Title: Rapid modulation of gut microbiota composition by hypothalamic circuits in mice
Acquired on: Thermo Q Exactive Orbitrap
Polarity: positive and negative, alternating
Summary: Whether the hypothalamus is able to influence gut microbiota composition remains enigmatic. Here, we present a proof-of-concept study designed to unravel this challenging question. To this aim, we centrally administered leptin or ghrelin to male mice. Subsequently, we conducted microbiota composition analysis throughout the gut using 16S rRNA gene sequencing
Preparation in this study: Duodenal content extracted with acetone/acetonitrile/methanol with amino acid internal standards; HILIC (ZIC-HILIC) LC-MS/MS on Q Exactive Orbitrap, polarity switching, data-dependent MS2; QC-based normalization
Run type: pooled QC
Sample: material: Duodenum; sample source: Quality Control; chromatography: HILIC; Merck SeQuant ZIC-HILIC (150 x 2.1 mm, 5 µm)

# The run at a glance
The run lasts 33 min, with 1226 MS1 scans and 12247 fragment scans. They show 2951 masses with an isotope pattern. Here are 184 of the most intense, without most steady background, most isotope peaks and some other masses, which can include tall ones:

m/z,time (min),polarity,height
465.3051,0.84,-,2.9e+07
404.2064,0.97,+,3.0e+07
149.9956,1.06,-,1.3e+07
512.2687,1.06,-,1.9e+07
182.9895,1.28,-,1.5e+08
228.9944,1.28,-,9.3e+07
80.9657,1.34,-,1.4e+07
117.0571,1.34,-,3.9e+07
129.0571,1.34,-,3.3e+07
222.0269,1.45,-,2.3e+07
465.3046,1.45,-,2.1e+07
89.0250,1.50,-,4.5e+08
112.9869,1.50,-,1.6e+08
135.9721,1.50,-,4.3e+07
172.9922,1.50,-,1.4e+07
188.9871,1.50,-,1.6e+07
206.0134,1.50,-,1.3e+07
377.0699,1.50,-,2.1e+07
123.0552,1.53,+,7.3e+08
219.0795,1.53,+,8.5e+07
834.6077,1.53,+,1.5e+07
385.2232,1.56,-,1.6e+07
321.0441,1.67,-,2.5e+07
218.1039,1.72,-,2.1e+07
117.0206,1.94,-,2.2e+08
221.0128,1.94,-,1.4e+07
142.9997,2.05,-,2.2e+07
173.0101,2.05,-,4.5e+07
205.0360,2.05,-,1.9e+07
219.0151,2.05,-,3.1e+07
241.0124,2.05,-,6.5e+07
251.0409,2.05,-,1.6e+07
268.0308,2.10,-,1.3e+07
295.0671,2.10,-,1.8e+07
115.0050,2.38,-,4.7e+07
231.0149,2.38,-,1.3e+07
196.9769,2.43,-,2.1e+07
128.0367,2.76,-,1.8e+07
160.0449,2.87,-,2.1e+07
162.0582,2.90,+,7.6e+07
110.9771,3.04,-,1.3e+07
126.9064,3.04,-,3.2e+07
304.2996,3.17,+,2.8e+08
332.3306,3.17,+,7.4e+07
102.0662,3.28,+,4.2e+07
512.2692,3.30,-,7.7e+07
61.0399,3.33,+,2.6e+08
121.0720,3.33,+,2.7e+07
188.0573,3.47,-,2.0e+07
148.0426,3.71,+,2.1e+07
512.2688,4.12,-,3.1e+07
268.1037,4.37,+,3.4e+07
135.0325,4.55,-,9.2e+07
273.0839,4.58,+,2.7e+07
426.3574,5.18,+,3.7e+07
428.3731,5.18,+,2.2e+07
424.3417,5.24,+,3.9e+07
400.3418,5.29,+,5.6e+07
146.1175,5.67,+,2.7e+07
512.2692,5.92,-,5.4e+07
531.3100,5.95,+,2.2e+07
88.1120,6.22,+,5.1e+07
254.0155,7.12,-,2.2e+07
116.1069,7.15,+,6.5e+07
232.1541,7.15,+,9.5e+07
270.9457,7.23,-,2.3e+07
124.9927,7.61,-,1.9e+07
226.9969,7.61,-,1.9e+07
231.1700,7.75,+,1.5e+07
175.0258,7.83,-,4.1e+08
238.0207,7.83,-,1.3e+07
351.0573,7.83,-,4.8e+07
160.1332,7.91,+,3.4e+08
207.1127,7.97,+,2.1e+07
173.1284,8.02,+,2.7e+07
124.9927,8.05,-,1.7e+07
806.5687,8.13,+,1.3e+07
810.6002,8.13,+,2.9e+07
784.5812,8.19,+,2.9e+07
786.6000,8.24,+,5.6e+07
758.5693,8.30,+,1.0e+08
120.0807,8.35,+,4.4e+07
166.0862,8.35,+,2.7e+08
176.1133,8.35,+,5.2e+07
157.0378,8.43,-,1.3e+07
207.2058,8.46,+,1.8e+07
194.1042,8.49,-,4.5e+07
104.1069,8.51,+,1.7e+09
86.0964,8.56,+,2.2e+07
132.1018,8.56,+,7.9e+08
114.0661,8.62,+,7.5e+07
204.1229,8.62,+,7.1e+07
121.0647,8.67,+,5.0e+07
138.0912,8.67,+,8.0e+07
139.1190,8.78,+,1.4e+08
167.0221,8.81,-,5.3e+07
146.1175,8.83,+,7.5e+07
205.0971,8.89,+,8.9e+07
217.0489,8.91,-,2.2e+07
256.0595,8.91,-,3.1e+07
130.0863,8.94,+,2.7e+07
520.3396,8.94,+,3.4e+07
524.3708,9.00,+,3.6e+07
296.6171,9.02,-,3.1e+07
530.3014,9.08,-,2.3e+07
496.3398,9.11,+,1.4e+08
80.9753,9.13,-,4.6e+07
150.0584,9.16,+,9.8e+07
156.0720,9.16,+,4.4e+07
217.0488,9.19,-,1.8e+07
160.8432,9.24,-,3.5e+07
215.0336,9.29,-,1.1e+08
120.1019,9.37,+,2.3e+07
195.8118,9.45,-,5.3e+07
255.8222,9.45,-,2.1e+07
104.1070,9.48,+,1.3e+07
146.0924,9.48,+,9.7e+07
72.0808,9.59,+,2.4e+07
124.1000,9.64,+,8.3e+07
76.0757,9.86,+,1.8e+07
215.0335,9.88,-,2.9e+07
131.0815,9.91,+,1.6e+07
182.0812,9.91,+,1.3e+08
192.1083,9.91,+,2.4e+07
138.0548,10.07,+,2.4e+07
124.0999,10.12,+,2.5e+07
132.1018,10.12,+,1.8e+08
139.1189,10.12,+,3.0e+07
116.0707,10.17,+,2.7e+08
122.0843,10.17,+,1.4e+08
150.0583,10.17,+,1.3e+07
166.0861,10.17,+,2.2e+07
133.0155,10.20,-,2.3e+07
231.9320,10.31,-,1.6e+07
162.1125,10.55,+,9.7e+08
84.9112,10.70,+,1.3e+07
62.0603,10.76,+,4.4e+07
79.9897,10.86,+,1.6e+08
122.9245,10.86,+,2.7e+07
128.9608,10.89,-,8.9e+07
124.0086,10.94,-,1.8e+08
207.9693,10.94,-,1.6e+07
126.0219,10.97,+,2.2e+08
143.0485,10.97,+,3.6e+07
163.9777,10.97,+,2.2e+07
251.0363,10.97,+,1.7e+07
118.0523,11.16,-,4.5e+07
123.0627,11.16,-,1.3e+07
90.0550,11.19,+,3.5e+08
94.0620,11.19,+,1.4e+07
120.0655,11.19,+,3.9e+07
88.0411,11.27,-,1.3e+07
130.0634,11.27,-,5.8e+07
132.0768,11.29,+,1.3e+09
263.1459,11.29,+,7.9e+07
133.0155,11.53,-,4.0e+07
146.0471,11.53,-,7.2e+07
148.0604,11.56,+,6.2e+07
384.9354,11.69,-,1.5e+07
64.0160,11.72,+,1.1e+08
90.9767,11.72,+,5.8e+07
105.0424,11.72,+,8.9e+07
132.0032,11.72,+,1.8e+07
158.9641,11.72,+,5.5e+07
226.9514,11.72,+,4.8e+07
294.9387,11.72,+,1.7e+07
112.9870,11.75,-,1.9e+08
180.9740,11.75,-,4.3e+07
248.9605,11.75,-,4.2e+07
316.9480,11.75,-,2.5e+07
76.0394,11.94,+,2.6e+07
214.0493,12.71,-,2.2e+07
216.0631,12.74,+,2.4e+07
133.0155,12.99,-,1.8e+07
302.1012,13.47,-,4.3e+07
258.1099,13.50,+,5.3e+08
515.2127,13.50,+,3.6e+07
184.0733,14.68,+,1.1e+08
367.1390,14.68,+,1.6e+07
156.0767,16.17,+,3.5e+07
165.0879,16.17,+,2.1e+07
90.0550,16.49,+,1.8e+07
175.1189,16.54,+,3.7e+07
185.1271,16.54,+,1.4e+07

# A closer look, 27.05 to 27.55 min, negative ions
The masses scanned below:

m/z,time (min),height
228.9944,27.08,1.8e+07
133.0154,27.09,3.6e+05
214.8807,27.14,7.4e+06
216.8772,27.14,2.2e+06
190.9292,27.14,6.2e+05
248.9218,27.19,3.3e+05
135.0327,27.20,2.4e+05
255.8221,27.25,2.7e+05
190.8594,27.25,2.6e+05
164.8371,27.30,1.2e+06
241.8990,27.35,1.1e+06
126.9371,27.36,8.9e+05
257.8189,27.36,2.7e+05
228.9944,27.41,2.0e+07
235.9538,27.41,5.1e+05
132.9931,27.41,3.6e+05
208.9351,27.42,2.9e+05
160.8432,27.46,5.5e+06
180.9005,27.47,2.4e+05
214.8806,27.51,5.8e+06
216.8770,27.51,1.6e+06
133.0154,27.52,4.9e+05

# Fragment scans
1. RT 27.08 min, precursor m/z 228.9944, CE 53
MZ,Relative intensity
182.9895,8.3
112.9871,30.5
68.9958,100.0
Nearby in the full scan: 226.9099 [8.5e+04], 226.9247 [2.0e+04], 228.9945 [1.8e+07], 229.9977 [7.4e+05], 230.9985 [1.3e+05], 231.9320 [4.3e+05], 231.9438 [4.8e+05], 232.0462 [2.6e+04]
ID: Best ion formula, uncertain: C4H3F6O4-. Estimated probability 0.84.
Peak assignments: 68.9958 = CF3-; 182.9895 = C3HF6O2- (loss of CH2O2)

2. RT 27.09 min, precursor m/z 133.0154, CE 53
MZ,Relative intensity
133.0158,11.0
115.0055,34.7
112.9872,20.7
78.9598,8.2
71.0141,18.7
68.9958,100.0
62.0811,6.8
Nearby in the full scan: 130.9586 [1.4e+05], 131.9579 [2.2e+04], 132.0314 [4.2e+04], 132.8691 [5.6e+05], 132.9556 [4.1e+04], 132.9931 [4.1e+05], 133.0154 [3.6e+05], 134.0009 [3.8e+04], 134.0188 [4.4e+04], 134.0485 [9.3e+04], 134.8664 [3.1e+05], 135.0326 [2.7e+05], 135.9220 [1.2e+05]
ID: Best ion formula, uncertain: C5HN4O-. A better scan would help confirm this. Much of the strong signal is not assigned to this ion. The spectrum may be mixed.

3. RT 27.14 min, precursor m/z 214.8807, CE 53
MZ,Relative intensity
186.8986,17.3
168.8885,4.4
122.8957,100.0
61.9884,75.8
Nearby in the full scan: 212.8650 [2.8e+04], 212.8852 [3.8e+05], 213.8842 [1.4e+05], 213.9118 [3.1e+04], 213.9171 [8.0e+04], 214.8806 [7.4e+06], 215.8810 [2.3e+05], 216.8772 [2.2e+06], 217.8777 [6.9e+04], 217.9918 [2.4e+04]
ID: Likely inorganic or metal-containing ion. Estimated probability 0.80.

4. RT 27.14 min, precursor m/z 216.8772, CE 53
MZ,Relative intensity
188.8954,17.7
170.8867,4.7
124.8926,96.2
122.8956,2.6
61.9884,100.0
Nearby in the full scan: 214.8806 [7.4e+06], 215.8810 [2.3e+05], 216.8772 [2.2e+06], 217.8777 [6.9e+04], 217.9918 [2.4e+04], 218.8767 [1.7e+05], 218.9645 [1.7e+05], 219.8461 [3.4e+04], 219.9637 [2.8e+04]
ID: Likely inorganic or metal-containing ion. Estimated probability 0.80.

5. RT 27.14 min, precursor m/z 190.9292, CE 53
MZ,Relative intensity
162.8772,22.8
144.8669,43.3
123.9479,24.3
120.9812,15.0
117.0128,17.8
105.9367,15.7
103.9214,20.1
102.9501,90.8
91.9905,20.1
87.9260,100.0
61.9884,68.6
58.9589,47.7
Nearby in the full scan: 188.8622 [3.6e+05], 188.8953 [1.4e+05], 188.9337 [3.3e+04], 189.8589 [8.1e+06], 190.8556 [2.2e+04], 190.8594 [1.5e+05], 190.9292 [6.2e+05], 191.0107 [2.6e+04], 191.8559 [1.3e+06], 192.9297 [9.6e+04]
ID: Likely inorganic or metal-containing ion. Estimated probability 0.80.

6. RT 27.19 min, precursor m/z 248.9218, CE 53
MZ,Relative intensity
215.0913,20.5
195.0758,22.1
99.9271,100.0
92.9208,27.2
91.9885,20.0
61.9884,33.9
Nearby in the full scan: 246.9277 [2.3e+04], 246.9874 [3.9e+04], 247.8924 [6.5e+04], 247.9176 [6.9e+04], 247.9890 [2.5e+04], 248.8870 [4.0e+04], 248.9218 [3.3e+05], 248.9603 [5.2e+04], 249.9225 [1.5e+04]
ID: Likely inorganic or metal-containing ion. A better scan would help confirm this. Estimated probability 0.78.

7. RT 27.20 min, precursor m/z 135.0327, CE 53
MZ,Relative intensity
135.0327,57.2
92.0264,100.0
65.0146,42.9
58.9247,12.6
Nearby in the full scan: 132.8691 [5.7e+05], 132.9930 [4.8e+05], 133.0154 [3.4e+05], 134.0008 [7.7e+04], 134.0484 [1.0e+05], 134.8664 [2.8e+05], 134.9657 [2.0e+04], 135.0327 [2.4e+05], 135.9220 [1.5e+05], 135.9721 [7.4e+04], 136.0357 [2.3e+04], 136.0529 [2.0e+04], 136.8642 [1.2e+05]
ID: Best ion formula, uncertain: C3H8N2O2P-. Estimated probability 0.50. The spectrum may be mixed.

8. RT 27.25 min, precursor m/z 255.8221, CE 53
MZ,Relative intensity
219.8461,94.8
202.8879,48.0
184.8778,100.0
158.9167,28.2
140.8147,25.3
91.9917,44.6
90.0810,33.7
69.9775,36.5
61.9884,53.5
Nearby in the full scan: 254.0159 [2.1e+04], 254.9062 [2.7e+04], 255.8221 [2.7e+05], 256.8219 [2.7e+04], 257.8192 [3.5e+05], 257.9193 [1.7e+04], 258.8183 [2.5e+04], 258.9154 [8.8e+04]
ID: Likely inorganic or metal-containing ion. Estimated probability 0.80.

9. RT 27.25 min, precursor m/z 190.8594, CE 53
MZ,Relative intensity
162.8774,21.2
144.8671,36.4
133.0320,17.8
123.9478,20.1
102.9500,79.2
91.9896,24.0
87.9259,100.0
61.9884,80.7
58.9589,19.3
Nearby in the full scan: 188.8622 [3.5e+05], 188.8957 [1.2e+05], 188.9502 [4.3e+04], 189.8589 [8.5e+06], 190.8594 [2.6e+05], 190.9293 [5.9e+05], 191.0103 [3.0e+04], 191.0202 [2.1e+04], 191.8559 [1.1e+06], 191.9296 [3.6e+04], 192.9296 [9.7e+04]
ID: Likely inorganic or metal-containing ion. Estimated probability 0.80. The spectrum may be mixed.

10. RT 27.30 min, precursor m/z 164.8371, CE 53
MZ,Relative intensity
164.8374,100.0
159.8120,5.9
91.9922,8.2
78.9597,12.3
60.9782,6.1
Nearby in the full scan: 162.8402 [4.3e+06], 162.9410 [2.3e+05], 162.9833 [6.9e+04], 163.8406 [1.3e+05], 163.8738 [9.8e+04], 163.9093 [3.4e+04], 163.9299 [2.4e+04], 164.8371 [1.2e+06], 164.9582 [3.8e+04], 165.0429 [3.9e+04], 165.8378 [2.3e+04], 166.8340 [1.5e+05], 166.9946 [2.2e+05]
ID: Likely inorganic or metal-containing ion. Estimated probability 0.65.

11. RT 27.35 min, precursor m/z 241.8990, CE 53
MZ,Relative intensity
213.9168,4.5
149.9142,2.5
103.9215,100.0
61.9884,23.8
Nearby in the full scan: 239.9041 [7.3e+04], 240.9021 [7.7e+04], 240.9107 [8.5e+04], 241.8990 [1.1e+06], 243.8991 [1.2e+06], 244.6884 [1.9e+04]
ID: Likely inorganic or metal-containing ion. Estimated probability 0.80.

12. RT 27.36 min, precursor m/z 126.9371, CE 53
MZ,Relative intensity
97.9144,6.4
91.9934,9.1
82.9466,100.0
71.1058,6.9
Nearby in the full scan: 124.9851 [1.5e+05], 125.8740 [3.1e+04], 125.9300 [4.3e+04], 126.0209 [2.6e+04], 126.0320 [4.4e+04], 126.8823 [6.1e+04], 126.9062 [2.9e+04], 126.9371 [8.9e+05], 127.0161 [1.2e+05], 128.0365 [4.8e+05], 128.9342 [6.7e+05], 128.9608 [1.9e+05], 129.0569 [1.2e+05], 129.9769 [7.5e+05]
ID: Likely inorganic or metal-containing ion. Estimated probability 0.65.

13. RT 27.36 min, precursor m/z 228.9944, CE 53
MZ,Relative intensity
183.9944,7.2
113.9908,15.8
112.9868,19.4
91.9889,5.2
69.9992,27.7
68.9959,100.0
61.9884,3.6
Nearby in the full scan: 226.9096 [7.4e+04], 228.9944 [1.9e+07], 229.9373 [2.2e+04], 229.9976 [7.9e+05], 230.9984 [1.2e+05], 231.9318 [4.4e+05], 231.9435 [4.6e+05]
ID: The ion is C4H3F6O4-. A better scan would help confirm this. Estimated probability 0.97.
Peak assignments: 68.9959 = CF3-

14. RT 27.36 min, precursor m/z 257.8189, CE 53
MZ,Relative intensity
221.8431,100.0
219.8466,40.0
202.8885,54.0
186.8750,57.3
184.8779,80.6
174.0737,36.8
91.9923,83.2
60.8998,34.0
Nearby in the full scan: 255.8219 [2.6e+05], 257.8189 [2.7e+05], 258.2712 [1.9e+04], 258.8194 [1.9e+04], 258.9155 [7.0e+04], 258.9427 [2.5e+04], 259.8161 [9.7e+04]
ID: Likely inorganic or metal-containing ion. Estimated probability 0.80.

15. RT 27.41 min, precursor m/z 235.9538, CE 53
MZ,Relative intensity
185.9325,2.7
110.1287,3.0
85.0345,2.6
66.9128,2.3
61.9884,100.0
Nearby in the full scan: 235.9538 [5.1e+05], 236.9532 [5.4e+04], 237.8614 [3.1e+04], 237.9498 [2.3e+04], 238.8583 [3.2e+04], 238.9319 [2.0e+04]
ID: Formula candidates: C5H3ClN3O4S- 0.08. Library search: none.

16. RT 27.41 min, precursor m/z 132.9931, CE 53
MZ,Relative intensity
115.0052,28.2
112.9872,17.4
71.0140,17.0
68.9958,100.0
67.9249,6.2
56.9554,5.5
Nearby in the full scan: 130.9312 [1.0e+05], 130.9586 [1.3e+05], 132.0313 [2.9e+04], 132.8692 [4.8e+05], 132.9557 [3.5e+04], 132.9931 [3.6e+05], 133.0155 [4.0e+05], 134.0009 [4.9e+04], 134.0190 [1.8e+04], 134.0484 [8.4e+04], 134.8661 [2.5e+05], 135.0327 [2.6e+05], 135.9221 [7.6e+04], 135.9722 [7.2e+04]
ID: By mass alone: 71.0140 C3H3O2-. No confident formula. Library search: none. The spectrum may be mixed.

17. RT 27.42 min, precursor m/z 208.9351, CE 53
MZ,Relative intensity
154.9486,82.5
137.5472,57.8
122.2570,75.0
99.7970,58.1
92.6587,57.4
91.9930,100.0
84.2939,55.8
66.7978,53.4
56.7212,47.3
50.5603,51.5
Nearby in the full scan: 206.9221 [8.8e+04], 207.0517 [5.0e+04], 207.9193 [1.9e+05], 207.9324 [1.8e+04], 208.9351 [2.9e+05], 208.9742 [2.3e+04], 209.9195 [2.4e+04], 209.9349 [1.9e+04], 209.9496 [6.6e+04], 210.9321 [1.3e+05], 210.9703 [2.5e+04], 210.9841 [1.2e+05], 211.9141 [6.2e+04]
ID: Likely inorganic or metal-containing ion. A better scan would help confirm this. Estimated probability 0.78.

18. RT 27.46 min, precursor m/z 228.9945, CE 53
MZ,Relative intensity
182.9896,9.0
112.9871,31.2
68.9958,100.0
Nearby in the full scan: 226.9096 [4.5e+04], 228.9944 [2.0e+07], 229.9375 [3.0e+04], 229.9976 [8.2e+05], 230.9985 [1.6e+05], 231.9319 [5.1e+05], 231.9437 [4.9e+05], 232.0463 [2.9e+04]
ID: Best ion formula, uncertain: C4H3F6O4-. Estimated probability 0.84.
Peak assignments: 68.9958 = CF3-; 182.9896 = C3HF6O2- (loss of CH2O2)

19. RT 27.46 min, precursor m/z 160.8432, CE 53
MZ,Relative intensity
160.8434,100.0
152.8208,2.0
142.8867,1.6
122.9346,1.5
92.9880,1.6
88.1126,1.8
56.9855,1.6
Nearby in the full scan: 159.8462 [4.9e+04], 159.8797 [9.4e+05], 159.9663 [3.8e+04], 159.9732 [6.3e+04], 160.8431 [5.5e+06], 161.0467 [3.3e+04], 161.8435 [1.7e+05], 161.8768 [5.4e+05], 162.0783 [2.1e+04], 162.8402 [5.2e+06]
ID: Likely inorganic or metal-containing ion. Estimated probability 0.65.

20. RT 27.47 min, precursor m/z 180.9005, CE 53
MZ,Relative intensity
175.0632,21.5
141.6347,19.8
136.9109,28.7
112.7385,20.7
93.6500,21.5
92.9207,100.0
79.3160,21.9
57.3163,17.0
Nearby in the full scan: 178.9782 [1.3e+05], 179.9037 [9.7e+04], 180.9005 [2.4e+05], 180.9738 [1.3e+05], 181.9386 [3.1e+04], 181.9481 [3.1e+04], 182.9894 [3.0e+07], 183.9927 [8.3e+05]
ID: Likely inorganic or metal-containing ion. A better scan would help confirm this. Estimated probability 0.78.

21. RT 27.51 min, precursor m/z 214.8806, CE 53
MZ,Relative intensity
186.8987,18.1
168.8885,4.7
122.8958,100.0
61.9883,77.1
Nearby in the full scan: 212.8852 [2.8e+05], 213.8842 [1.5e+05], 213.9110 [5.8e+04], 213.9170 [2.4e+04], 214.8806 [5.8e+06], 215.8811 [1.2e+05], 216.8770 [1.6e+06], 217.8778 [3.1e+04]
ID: Likely inorganic or metal-containing ion. Estimated probability 0.80.

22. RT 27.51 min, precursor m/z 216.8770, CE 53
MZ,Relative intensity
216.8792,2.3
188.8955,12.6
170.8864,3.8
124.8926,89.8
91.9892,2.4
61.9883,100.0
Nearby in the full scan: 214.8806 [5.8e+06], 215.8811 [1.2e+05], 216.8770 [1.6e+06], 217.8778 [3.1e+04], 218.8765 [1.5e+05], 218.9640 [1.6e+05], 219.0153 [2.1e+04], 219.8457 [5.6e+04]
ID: Likely inorganic or metal-containing ion. Estimated probability 0.80.

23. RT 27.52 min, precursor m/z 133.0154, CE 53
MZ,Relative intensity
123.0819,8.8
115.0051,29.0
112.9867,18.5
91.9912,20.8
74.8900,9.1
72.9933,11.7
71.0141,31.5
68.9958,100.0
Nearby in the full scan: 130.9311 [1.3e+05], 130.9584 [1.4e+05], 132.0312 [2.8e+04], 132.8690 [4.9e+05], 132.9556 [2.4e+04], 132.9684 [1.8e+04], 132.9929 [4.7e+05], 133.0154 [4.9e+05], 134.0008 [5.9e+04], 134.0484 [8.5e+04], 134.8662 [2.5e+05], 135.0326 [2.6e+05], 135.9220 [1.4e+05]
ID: Best ion formula, uncertain: C5HN4O-. A better scan would help confirm this. Much of the strong signal is not assigned to this ion. The spectrum may be mixed.

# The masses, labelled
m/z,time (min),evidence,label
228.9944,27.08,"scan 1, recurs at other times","tentatively C4H3F6O4- (perhaps background, or a peak's tail)"
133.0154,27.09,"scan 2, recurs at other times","tentatively C5HN4O- (the spectrum may be mixed) (perhaps background, or a peak's tail)"
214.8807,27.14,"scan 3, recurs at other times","probably an inorganic or metal-containing ion (perhaps background, or a peak's tail)"
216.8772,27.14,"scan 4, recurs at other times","probably an inorganic or metal-containing ion (perhaps background, or a peak's tail)"
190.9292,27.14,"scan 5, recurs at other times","probably an inorganic or metal-containing ion (perhaps background, or a peak's tail)"
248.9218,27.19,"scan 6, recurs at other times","probably an inorganic or metal-containing ion (perhaps background, or a peak's tail)"
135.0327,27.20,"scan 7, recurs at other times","tentatively C3H8N2O2P- (the spectrum may be mixed) (perhaps background, or a peak's tail)"
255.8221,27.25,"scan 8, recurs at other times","probably an inorganic or metal-containing ion (perhaps background, or a peak's tail)"
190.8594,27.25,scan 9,probably an inorganic or metal-containing ion
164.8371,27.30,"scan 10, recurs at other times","probably an inorganic or metal-containing ion (perhaps background, or a peak's tail)"
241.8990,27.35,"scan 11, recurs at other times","probably an inorganic or metal-containing ion (perhaps background, or a peak's tail)"
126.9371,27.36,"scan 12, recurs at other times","probably an inorganic or metal-containing ion (perhaps background, or a peak's tail)"
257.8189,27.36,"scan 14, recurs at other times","probably an inorganic or metal-containing ion (perhaps background, or a peak's tail)"
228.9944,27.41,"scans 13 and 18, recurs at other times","probably C4H3F6O4- (perhaps background, or a peak's tail)"
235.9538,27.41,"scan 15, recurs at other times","no label (perhaps background, or a peak's tail)"
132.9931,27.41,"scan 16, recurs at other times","no label (perhaps background, or a peak's tail)"
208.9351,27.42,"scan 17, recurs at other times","probably an inorganic or metal-containing ion (perhaps background, or a peak's tail)"
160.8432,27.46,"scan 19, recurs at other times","probably an inorganic or metal-containing ion (perhaps background, or a peak's tail)"
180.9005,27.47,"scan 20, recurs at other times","probably an inorganic or metal-containing ion (perhaps background, or a peak's tail)"
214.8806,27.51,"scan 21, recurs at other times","probably an inorganic or metal-containing ion (perhaps background, or a peak's tail)"
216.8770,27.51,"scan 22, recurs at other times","probably an inorganic or metal-containing ion (perhaps background, or a peak's tail)"
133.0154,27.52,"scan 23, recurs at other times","tentatively C5HN4O- (the spectrum may be mixed) (perhaps background, or a peak's tail)"